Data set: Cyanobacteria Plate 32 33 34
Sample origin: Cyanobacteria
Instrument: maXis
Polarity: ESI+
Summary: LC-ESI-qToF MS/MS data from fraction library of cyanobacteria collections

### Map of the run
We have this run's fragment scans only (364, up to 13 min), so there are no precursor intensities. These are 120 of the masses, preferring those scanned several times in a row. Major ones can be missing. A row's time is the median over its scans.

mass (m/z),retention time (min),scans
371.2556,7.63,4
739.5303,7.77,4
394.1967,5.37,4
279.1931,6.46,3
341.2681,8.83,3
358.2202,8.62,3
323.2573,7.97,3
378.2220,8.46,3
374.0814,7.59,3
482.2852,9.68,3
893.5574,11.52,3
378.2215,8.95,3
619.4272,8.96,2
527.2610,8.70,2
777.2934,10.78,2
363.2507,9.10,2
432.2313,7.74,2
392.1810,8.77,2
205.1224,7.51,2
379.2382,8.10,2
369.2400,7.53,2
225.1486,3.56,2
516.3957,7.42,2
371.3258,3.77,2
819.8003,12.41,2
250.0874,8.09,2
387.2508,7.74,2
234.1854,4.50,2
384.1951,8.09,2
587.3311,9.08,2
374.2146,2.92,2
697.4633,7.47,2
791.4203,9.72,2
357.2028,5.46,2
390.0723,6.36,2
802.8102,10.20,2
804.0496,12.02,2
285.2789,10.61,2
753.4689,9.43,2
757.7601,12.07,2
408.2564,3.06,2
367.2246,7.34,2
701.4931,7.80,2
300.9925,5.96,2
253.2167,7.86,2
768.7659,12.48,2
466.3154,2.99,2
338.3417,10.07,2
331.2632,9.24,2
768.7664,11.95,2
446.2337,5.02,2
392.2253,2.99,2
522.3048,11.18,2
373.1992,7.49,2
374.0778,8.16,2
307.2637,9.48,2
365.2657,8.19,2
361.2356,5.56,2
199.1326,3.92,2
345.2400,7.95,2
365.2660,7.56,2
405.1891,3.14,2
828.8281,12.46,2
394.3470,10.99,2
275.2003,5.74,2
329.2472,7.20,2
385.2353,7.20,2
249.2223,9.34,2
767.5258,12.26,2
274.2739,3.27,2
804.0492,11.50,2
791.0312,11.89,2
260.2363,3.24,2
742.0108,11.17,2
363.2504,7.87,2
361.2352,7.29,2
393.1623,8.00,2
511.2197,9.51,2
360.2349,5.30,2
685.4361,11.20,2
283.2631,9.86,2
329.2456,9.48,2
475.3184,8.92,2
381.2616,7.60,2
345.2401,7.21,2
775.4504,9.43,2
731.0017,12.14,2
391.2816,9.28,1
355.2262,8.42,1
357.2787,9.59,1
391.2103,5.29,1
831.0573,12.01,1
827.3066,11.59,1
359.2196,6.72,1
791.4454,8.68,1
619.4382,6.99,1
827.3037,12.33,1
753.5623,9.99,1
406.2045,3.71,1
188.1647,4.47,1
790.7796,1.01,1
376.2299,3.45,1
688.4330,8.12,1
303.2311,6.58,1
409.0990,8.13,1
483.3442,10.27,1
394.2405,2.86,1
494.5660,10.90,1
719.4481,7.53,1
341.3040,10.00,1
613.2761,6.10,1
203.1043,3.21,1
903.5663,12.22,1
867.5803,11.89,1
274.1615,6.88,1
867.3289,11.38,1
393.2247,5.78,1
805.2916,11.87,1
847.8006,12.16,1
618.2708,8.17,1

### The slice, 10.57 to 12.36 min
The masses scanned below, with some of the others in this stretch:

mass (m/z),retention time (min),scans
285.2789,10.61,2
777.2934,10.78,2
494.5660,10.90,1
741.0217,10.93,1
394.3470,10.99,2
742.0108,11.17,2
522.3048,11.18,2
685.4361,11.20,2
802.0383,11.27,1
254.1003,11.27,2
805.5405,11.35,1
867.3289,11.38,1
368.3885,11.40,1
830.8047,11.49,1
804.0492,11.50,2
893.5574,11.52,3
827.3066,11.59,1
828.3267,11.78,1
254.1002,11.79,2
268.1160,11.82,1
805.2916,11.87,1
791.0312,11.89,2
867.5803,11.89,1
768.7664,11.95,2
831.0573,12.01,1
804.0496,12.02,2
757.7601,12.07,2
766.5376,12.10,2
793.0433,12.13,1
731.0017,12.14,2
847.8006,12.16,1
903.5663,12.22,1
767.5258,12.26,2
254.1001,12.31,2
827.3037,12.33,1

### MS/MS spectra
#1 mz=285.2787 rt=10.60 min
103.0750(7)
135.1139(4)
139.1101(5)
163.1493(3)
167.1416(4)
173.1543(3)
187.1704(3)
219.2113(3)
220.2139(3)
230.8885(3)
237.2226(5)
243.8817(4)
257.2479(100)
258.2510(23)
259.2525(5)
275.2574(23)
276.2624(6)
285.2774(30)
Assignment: Likely ethyl hexadecanoate, CCCCCCCCCCCCCCCC(=O)OCC or a close isomer (C18H36O2, [M+H]+). Estimated probability 0.72. Class: Fatty Acyls.
Peaks:
  m/z 103.0750 C5H11O2+ (loss of C13H26)
  m/z 237.2226 C16H29O+
  m/z 257.2479 C16H33O2+ (loss of C2H4)
  m/z 285.2774 C18H37O2+ precursor

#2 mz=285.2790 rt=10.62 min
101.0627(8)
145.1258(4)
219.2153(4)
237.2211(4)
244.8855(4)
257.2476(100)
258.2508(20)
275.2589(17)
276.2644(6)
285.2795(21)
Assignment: Likely ethyl hexadecanoate, CCCCCCCCCCCCCCCC(=O)OCC or a close isomer (C18H36O2, [M+H]+). Estimated probability 0.73. Class: Fatty Acyls.
Peaks:
  m/z 237.2211 C16H29O+
  m/z 257.2476 C16H33O2+ (loss of C2H4)
  m/z 285.2795 C18H37O2+ precursor

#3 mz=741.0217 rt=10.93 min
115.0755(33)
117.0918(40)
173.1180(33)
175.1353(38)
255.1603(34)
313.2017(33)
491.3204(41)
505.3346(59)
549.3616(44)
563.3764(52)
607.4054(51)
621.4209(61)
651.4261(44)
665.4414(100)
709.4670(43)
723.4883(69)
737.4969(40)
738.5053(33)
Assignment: By mass alone: 173.1180 C9H17O3+, 117.0918 C6H13O2+.

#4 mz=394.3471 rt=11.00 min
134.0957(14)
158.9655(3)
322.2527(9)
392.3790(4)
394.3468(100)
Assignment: Likely DODPA, CC(C)(C)CC(C)(C)c1ccc(Nc2ccc(C(C)(C)CC(C)(C)C)cc2)cc1 (C28H43N, [M+H]+). Estimated probability 0.81. Class: Benzene and substituted derivatives.
Peaks:
  m/z 134.0957 C9H12N+
  m/z 322.2527 C23H32N+ from *C(C)(C)c1ccc(Nc2ccc(C(C)(C)CC(C)(C)C)cc2)cc1
  m/z 394.3468 C28H44N+ precursor
Candidates for C28H43N [M+H]+, with the chance of each:
  DODPA, CC(C)(C)CC(C)(C)c1ccc(Nc2ccc(C(C)(C)CC(C)(C)C)cc2)cc1 (0.81)
  CCC(C)CC(C)(C)c1ccc(Nc2ccc(C(C)(C)CC(C)(C)C)cc2)cc1 (0.09)
  none of these (0.10)

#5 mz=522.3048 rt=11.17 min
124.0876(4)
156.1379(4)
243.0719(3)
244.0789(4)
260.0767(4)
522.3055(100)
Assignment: Tentative composition C26H45NNaO8+. A better scan would help confirm this. Estimated probability 0.72.
Peaks:
  m/z 156.1379 C9H18NO+
  m/z 244.0789 C8H15NNaO6+
  m/z 260.0767 C10H14NO7+
  m/z 522.3055 C26H45NNaO8+ precursor

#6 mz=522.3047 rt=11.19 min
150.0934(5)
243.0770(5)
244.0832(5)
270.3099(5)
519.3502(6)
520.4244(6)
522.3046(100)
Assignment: Tentative composition C26H45NNaO8+. A better scan would help confirm this.

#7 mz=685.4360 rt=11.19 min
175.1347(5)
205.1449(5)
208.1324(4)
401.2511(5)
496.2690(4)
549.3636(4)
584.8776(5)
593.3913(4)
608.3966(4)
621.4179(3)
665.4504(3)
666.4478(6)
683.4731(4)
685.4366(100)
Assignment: Tentative composition C42H63NaO4P+. Another ion of the same compound would help confirm this.

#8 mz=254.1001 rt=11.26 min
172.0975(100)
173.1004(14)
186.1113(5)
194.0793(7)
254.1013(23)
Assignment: C10H17NNaO5+; most likely C10H17NO5 as [M+Na]+. No structure assigned. Estimated probability 0.91. Class: Carboxylic acids and derivatives.
Peaks:
  m/z 172.0975 C8H14NO3+ (loss of C2H3NaO2)
  m/z 186.1113 C9H16NO3+ (loss of CHNaO2)
  m/z 194.0793 C8H13NNaO3+ (loss of C2H4O2)
  m/z 254.1013 C10H17NNaO5+ precursor
Candidates for C10H17NO5 [M+Na]+, with the chance of each:
  2-[acetyl(2-acetyloxyethyl)amino]ethyl acetate, CC(=O)OCCN(CCOC(C)=O)C(C)=O (0.42)
  (2-acetamido-3-acetyloxybutyl) acetate, CC(=O)NC(COC(C)=O)C(C)OC(C)=O (0.04)
  CC(=O)OCC(COC(C)=O)N(C)C(C)=O (in silico) (0.03)
  none of these (0.51)

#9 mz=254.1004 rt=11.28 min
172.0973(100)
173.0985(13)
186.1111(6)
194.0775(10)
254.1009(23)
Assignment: C10H17NNaO5+; most likely C10H17NO5 as [M+Na]+. No structure assigned. Estimated probability 0.91. Class: Carboxylic acids and derivatives.
Peaks:
  m/z 172.0973 C8H14NO3+ (loss of C2H3NaO2)
  m/z 194.0775 C8H13NNaO3+ (loss of C2H4O2)
  m/z 254.1009 C10H17NNaO5+ precursor
Candidates for C10H17NO5 [M+Na]+, with the chance of each:
  2-[acetyl(2-acetyloxyethyl)amino]ethyl acetate, CC(=O)OCCN(CCOC(C)=O)C(C)=O (0.42)
  (2-acetamido-3-acetyloxybutyl) acetate, CC(=O)NC(COC(C)=O)C(C)OC(C)=O (0.04)
  CC(=O)OCC(COC(C)=O)N(C)C(C)=O (in silico) (0.03)
  none of these (0.51)

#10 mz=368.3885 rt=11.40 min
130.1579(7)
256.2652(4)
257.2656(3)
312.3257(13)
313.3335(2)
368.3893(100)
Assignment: C24H50NO+; most likely C24H49NO as [M+H]+. No structure assigned. Estimated probability 0.99. Class: Fatty Acyls.
Peaks:
  m/z 130.1579 C8H20N+
  m/z 312.3257 C20H42NO+ (loss of C4H8)
  m/z 368.3893 C24H50NO+ precursor
Candidates for C24H49NO [M+H]+, with the chance of each:
  N,N-dibutylhexadecanamide, CCCCCCCCCCCCCCCC(=O)N(CCCC)CCCC (0.29)
  CCCCCCCCCCCCCCCC(=O)N(CC(C)C)CC(C)C (in silico) (0.10)
  none of these (0.61)

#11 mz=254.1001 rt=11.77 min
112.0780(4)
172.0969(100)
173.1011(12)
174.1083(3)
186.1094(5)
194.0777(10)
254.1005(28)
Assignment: C10H17NNaO5+; most likely C10H17NO5 as [M+Na]+. No structure assigned. Estimated probability 0.91.
Peaks:
  m/z 172.0969 C8H14NO3+ (loss of C2H3NaO2)
  m/z 194.0777 C8H13NNaO3+ (loss of C2H4O2)
  m/z 254.1005 C10H17NNaO5+ precursor
Candidates for C10H17NO5 [M+Na]+, with the chance of each:
  2-[acetyl(2-acetyloxyethyl)amino]ethyl acetate, CC(=O)OCCN(CCOC(C)=O)C(C)=O (0.42)
  (2-acetamido-3-acetyloxybutyl) acetate, CC(=O)NC(COC(C)=O)C(C)OC(C)=O (0.04)
  CC(=O)OCC(COC(C)=O)N(C)C(C)=O (in silico) (0.03)
  none of these (0.51)

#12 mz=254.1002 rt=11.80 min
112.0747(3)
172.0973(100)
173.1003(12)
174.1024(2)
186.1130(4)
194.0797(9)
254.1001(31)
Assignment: C10H17NNaO5+; most likely C10H17NO5 as [M+Na]+. No structure assigned. Estimated probability 0.91. Class: Carboxylic acids and derivatives.
Peaks:
  m/z 172.0973 C8H14NO3+ (loss of C2H3NaO2)
  m/z 186.1130 C9H16NO3+ (loss of CHNaO2)
  m/z 194.0797 C8H13NNaO3+ (loss of C2H4O2)
  m/z 254.1001 C10H17NNaO5+ precursor
Candidates for C10H17NO5 [M+Na]+, with the chance of each:
  2-[acetyl(2-acetyloxyethyl)amino]ethyl acetate, CC(=O)OCCN(CCOC(C)=O)C(C)=O (0.42)
  (2-acetamido-3-acetyloxybutyl) acetate, CC(=O)NC(COC(C)=O)C(C)OC(C)=O (0.04)
  CC(=O)OCC(COC(C)=O)N(C)C(C)=O (in silico) (0.03)
  none of these (0.51)

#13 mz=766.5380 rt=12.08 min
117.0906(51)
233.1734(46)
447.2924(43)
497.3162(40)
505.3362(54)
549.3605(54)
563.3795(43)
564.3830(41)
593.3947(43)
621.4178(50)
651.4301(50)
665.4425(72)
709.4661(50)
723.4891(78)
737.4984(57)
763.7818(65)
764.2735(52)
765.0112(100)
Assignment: Tentative composition C43H77NO8P+.

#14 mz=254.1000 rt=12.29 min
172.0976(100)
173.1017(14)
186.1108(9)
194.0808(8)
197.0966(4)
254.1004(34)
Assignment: C10H17NNaO5+; most likely C10H17NO5 as [M+Na]+. No structure assigned. Estimated probability 0.91. Class: Carboxylic acids and derivatives.
Peaks:
  m/z 172.0976 C8H14NO3+ (loss of C2H3NaO2)
  m/z 194.0808 C10H12NO3+
  m/z 254.1004 C10H17NNaO5+ precursor
Candidates for C10H17NO5 [M+Na]+, with the chance of each:
  2-[acetyl(2-acetyloxyethyl)amino]ethyl acetate, CC(=O)OCCN(CCOC(C)=O)C(C)=O (0.42)
  (2-acetamido-3-acetyloxybutyl) acetate, CC(=O)NC(COC(C)=O)C(C)OC(C)=O (0.04)
  CC(=O)OCC(COC(C)=O)N(C)C(C)=O (in silico) (0.03)
  none of these (0.51)

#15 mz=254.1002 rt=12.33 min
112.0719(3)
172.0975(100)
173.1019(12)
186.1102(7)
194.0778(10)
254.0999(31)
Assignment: C10H17NNaO5+; most likely C10H17NO5 as [M+Na]+. No structure assigned. Estimated probability 0.91. Class: Carboxylic acids and derivatives.
Peaks:
  m/z 172.0975 C8H14NO3+ (loss of C2H3NaO2)
  m/z 194.0778 C8H13NNaO3+ (loss of C2H4O2)
  m/z 254.0999 C10H17NNaO5+ precursor
Candidates for C10H17NO5 [M+Na]+, with the chance of each:
  2-[acetyl(2-acetyloxyethyl)amino]ethyl acetate, CC(=O)OCCN(CCOC(C)=O)C(C)=O (0.42)
  (2-acetamido-3-acetyloxybutyl) acetate, CC(=O)NC(COC(C)=O)C(C)OC(C)=O (0.04)
  CC(=O)OCC(COC(C)=O)N(C)C(C)=O (in silico) (0.03)
  none of these (0.51)

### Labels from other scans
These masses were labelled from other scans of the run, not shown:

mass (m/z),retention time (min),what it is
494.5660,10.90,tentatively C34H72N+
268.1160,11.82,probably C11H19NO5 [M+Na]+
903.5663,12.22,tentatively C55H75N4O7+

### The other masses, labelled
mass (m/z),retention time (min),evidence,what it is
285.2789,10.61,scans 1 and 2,"likely ethyl hexadecanoate or an isomer, C18H36O2 [M+H]+"
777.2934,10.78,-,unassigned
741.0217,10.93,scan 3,unassigned
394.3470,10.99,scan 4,"likely DODPA, C28H43N [M+H]+, usually a lab contaminant"
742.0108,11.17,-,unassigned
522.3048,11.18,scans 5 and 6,tentatively C26H45NNaO8+
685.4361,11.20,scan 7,tentatively C42H63NaO4P+
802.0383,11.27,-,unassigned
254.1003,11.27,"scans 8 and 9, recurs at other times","probably C10H17NO5 [M+Na]+ (perhaps background, or a peak's tail)"
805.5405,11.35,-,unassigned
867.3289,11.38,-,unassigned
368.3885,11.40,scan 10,probably C24H49NO [M+H]+
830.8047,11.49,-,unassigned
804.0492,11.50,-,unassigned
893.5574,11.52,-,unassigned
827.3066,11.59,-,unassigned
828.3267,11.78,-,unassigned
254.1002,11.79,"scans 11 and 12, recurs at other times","probably C10H17NO5 [M+Na]+ (perhaps background, or a peak's tail)"
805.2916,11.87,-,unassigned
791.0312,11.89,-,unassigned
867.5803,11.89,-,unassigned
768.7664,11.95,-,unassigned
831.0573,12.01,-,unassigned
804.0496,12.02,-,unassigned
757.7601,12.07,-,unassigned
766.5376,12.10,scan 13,tentatively C43H77NO8P+
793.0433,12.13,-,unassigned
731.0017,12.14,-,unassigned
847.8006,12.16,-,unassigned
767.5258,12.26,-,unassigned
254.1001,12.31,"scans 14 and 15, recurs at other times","probably C10H17NO5 [M+Na]+ (perhaps background, or a peak's tail)"
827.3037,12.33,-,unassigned